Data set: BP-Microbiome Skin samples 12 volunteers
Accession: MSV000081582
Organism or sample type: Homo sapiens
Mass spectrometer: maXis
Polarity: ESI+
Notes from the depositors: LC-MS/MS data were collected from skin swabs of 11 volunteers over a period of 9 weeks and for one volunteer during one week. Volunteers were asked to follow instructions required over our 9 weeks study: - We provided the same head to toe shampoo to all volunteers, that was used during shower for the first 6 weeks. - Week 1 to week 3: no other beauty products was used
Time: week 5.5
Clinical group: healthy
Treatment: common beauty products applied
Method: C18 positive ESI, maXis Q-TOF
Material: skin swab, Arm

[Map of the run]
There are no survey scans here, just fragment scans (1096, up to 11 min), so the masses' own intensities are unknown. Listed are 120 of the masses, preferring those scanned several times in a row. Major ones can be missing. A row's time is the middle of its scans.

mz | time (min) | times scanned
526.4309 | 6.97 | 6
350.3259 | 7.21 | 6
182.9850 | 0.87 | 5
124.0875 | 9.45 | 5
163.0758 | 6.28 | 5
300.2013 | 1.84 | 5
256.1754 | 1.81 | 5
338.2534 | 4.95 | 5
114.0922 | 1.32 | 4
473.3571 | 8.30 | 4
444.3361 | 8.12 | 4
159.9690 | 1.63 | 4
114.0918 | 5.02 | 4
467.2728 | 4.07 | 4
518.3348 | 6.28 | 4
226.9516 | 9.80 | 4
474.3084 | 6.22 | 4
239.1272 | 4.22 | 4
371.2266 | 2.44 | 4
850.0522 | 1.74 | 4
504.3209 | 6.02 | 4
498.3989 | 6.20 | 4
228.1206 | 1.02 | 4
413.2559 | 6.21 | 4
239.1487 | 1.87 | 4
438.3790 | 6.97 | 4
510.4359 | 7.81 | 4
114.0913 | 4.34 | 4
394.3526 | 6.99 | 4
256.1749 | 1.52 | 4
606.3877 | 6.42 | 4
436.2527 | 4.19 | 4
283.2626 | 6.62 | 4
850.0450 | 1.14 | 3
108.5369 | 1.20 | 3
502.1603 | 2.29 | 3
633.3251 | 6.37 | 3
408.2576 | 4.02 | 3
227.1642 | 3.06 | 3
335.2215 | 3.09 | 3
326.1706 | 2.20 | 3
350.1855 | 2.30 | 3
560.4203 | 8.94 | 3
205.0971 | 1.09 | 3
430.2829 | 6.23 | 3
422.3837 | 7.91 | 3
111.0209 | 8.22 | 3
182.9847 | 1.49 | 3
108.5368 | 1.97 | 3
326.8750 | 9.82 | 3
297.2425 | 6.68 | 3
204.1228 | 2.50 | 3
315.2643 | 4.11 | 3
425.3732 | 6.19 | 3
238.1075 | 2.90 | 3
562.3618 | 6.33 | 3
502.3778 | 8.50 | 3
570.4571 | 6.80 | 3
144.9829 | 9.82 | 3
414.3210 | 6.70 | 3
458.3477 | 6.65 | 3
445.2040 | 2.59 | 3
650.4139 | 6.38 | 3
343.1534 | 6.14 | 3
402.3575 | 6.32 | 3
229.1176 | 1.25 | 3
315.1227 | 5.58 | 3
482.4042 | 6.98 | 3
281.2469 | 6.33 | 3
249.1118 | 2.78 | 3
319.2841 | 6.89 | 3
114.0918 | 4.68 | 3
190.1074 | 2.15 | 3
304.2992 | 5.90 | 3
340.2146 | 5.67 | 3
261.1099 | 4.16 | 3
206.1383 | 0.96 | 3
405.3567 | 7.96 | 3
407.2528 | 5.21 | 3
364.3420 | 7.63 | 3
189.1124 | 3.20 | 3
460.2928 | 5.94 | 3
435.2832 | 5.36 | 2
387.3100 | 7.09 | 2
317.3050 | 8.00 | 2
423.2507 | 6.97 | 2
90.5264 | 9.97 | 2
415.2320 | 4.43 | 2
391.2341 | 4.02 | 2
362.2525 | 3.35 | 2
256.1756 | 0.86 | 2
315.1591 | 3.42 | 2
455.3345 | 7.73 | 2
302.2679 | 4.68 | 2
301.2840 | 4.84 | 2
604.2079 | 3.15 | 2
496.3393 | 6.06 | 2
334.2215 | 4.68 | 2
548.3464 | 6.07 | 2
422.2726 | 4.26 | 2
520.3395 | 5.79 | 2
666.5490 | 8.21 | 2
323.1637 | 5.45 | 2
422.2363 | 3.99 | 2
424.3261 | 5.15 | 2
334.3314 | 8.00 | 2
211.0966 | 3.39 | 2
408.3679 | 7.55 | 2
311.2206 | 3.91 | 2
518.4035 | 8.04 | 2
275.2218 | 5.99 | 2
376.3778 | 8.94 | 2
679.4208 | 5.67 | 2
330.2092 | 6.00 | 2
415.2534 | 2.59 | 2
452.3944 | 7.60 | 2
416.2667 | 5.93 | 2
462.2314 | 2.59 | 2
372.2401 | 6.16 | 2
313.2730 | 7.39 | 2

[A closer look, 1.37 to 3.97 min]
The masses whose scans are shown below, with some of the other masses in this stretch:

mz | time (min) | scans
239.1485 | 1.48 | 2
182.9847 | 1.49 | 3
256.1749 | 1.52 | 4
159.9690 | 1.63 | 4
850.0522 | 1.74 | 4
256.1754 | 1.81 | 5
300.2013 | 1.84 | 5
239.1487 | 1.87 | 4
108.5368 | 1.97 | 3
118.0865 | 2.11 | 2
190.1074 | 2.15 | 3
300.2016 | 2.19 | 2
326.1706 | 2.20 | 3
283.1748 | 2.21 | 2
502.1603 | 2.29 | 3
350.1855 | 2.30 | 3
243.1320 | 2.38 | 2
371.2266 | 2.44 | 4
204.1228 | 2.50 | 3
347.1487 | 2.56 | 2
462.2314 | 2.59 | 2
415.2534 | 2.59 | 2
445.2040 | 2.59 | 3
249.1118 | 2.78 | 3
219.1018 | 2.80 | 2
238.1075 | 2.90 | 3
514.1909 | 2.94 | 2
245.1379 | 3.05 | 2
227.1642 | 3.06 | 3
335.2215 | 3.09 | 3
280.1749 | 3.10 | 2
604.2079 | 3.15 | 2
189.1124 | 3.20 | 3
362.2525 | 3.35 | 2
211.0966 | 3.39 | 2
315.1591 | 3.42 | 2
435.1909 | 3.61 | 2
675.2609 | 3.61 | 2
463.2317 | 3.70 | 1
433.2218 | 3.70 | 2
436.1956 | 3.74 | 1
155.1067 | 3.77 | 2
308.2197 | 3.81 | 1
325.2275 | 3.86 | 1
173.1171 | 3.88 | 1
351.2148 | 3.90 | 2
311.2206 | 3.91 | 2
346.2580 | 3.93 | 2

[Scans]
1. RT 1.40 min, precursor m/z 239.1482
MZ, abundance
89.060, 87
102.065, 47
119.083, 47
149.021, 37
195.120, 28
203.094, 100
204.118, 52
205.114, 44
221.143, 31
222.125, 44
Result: Ion formula probably C10H23O6+. The call may need more than this one scan. Some main peaks are unassigned, so the spectrum may be mixed.

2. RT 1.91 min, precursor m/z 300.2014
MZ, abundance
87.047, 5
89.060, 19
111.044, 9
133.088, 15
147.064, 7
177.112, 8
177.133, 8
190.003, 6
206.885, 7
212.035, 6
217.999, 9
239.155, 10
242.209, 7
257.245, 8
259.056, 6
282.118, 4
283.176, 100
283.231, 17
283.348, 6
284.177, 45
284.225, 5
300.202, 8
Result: [M+NH4]+ of C12H26O7, probably Hexaethylene glycol, OCCOCCOCCOCCOCCOCCO. A better scan would help confirm this.
Peaks: 89.060 C4H9O2+ (*CCOCCO) | 111.044 C6H7O2+ | 147.064 C6H11O4+ | 283.176 C12H27O7+ (NH3 lost) | 300.202 C12H30NO7+ precursor
Ranked candidates for C12H26O7 [M+NH4]+: Hexaethylene glycol, OCCOCCOCCOCCOCCOCCO: 0.79 | none of these: 0.21

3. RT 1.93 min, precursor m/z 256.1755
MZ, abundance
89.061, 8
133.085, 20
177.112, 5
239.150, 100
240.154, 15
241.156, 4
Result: [M+NH4]+ of C10H22O6, probably pentaethylene glycol, OCCOCCOCCOCCOCCO.
Peaks: 89.061 C4H9O2+ (*CCOCCO) | 133.085 C6H13O3+ (*CCOCCOCCO) | 177.112 C8H17O4+ (*CCOCCOCCOCCO) | 239.150 C10H23O6+ (NH3 lost)
Ranked candidates for C10H22O6 [M+NH4]+: pentaethylene glycol, OCCOCCOCCOCCOCCO: 0.90 | none of these: 0.10

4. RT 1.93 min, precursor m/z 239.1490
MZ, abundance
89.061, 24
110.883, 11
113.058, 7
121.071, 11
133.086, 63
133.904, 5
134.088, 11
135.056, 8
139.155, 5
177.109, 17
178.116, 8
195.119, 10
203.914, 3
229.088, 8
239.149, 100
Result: Comes out with scan 3, and the two masses fit one molecule, C10H22O6, as [M+NH4]+ there and [M+H]+ here. [M+H]+ of C10H22O6, probably pentaethylene glycol, OCCOCCOCCOCCOCCO. Likely class: Organooxygen compounds. A better scan would help confirm this.
Peaks: 89.061 C4H9O2+ (*CCOCCO) | 113.058 C6H9O2+ | 133.086 C6H13O3+ (*CCOCCOCCO) | 239.149 C10H23O6+ precursor
Ranked candidates for C10H22O6 [M+H]+: pentaethylene glycol, OCCOCCOCCOCCOCCO: 0.83 | none of these: 0.17

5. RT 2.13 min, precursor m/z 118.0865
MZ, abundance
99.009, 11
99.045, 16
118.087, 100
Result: Ion formula probably C5H12NO2+.

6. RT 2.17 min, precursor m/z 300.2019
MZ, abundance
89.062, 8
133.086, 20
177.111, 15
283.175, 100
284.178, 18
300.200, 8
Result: Precursor loses NH3 to 283.175.

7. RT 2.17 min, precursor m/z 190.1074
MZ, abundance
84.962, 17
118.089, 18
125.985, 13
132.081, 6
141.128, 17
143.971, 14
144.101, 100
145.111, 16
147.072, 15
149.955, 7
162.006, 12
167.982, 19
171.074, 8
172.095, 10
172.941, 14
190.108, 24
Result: Ion formula probably C8H16NO4+.

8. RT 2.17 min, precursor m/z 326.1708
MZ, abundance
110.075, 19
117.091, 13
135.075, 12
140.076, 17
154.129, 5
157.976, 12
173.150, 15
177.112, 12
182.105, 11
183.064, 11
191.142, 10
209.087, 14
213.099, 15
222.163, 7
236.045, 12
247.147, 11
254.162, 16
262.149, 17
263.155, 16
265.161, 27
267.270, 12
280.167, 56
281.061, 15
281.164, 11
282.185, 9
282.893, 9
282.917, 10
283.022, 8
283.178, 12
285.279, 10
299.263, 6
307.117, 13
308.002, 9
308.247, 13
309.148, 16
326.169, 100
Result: Ion formula probably C15H24N3O5+. A better scan would help confirm this.

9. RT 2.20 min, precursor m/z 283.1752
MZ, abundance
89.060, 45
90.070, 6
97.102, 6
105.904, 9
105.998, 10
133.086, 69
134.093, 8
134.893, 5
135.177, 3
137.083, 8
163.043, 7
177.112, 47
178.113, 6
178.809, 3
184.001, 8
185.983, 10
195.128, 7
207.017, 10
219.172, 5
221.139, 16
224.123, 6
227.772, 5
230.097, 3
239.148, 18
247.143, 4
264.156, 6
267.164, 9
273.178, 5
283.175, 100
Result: [M+H]+ of C12H26O7, probably Hexaethylene glycol, OCCOCCOCCOCCOCCOCCO.
Peaks: 89.060 C4H9O2+ (*CCOCCO) | 97.102 C7H13+ | 133.086 C6H13O3+ (*CCOCCOCCO) | 177.112 C8H17O4+ (*CCOCCOCCOCCO) | 221.139 C10H21O5+ (*CCOCCOCCOCCOCCO) | 239.148 C10H23O6+ (C2H4O lost) | 283.175 C12H27O7+ precursor
Ranked candidates for C12H26O7 [M+H]+: Hexaethylene glycol, OCCOCCOCCOCCOCCOCCO: 0.90 | none of these: 0.10

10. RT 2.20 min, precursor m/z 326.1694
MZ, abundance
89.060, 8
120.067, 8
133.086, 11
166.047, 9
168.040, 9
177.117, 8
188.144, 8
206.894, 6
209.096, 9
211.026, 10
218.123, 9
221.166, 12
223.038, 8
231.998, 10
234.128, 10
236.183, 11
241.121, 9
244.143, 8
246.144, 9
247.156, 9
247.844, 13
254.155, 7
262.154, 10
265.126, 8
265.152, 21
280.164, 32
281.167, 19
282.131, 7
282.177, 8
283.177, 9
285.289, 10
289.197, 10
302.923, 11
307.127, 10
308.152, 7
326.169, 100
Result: Ion formula probably C15H24N3O5+. A better scan would help confirm this.

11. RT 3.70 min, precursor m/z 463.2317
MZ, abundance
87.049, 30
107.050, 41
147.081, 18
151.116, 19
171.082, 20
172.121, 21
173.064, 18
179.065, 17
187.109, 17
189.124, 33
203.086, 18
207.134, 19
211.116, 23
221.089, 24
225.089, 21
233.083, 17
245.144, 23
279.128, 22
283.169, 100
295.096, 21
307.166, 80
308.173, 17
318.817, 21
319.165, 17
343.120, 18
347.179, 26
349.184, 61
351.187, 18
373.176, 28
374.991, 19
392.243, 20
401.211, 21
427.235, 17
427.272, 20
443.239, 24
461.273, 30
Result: Ion formula probably C25H35O8+. A better scan would help confirm this. Some main peaks are unassigned, so the spectrum may be mixed.

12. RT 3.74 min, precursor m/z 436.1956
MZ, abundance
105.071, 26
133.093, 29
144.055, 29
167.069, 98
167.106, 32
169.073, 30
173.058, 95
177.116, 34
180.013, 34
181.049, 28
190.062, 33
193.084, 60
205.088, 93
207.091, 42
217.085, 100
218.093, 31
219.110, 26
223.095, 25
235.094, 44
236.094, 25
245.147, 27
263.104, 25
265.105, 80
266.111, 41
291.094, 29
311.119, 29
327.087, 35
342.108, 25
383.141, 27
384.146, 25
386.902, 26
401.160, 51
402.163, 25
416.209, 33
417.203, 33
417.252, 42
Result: Ion formula probably C22H30NO8+.
Peaks: 105.071 C8H9+ | 167.069 C9H11O3+ | 167.106 C10H15O2+ | 173.058 C11H9O2+ | 180.013 C4H6NO7+ | 181.049 C9H9O4+ | 217.085 C13H13O3+ | 223.095 C12H15O4+ | 265.105 C14H17O5+ | 384.146 C21H22NO6+ | 401.160 C22H25O7+ (H2O + NH3 lost)

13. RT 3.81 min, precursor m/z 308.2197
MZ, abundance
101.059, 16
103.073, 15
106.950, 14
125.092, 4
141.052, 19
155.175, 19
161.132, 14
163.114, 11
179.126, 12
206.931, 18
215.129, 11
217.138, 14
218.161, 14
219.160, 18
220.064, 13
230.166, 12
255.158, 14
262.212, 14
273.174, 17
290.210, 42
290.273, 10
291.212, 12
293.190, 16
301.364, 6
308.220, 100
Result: Ion formula probably C18H30NO3+. A better scan would help confirm this.

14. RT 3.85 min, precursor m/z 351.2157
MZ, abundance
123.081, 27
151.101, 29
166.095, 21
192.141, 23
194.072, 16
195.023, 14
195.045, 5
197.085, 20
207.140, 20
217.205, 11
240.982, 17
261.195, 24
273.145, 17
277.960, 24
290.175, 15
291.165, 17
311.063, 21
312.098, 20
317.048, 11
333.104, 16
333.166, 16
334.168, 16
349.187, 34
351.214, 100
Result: Ion formula probably C20H31O5+. A better scan would help confirm this. Some main peaks are unassigned, so the spectrum may be mixed.

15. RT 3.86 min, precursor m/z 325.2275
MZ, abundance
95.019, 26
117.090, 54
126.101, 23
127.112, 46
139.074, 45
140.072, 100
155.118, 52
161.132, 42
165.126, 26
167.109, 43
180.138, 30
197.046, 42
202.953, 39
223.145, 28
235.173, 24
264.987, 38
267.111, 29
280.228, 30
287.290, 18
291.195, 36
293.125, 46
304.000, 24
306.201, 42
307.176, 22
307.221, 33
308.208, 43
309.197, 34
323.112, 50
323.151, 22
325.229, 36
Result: Composition C21H29N2O+; not identified further. A better scan would help confirm this. Some main peaks are unassigned, so the spectrum may be mixed.

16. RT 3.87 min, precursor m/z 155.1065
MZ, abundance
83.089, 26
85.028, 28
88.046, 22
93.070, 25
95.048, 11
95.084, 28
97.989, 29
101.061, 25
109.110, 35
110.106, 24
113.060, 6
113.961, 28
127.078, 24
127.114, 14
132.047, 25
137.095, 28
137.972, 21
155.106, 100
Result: Composition C9H15O2+; not identified further.

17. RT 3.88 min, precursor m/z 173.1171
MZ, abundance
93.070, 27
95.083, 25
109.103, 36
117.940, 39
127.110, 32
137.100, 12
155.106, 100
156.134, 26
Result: Composition C9H17O3+; not identified further. A better scan would help confirm this.

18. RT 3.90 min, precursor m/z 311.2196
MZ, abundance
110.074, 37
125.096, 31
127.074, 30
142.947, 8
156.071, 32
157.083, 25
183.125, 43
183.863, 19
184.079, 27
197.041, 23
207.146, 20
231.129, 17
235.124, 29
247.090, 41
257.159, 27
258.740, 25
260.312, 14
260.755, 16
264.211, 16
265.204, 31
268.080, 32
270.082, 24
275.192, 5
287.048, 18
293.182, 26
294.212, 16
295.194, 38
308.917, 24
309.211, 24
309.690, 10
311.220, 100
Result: Ion formula probably C18H31O4+. A better scan would help confirm this. Some main peaks are unassigned, so the spectrum may be mixed.

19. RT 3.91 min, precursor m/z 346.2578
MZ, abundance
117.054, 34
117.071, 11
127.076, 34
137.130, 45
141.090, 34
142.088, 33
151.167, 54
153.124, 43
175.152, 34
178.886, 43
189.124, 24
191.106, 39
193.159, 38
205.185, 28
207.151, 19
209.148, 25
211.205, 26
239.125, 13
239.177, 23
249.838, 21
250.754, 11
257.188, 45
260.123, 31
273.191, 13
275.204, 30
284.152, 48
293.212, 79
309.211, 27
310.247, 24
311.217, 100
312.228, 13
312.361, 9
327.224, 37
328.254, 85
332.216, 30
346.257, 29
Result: Ion formula probably C18H36NO5+. A better scan would help confirm this. Some main peaks are unassigned, so the spectrum may be mixed.

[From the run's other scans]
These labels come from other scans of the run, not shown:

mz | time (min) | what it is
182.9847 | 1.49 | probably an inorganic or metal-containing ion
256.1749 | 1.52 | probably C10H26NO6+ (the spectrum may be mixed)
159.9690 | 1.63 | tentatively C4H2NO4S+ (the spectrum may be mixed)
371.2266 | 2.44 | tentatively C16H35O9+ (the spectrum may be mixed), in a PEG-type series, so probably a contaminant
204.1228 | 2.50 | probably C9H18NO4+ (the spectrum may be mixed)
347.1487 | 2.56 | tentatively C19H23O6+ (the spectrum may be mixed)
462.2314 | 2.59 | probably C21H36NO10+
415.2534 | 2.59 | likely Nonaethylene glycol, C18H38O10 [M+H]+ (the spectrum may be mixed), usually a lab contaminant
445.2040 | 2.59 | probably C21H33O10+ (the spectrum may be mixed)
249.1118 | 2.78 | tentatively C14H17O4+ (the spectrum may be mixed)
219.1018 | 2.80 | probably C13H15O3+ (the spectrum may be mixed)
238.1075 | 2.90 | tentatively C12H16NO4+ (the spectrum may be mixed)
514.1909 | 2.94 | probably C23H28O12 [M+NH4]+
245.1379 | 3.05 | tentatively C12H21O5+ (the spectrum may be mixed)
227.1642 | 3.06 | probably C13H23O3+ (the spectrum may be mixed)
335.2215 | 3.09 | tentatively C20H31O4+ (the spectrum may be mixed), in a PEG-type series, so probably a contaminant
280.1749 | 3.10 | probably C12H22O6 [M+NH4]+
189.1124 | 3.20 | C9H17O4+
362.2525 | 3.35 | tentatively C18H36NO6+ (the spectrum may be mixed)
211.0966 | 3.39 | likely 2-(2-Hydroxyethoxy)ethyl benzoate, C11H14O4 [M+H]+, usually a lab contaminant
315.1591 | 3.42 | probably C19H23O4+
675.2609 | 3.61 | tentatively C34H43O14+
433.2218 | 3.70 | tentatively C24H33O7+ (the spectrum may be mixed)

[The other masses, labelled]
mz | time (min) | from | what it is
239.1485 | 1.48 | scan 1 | tentatively C10H23O6+ (the spectrum may be mixed)
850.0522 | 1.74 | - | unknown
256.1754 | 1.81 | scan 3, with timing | probably [M+NH4]+ of the molecule that gives 239.1487 (likely pentaethylene glycol), usually a lab contaminant
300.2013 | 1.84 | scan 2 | likely Hexaethylene glycol, C12H26O7 [M+NH4]+, usually a lab contaminant
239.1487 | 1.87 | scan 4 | likely pentaethylene glycol, C10H22O6 [M+H]+, usually a lab contaminant
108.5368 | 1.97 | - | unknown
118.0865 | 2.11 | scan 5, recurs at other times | tentatively C5H12NO2+ (perhaps background, or a peak's tail)
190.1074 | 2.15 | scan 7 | tentatively C8H16NO4+
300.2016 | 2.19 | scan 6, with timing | probably [M+NH4]+ of the molecule that gives 283.1748 (likely Hexaethylene glycol), usually a lab contaminant
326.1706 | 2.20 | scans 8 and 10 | tentatively C15H24N3O5+
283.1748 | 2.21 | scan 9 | likely Hexaethylene glycol, C12H26O7 [M+H]+, usually a lab contaminant
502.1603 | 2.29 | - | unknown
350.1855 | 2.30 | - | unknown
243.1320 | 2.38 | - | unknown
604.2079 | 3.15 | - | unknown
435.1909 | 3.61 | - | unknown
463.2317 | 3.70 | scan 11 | tentatively C25H35O8+ (the spectrum may be mixed)
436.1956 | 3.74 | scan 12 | tentatively C22H30NO8+
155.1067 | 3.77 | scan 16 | probably C9H15O2+
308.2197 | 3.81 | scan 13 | tentatively C18H30NO3+
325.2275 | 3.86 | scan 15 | probably C21H29N2O+ (the spectrum may be mixed)
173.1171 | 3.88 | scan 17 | probably C9H17O3+
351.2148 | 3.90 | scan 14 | tentatively C20H31O5+ (the spectrum may be mixed)
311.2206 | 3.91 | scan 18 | tentatively C18H31O4+ (the spectrum may be mixed)
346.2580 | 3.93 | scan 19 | tentatively C18H36NO5+ (the spectrum may be mixed)

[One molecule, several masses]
- At 1.87 min, 2 masses probably come from one molecule, likely pentaethylene glycol (C10H22O6), usually a lab contaminant: 239.1487 [M+H]+ and 256.1754 [M+NH4]+.
- At 2.21 min, 2 masses probably come from one molecule, likely Hexaethylene glycol (C12H26O7), usually a lab contaminant: 283.1748 [M+H]+ and 300.2016 [M+NH4]+.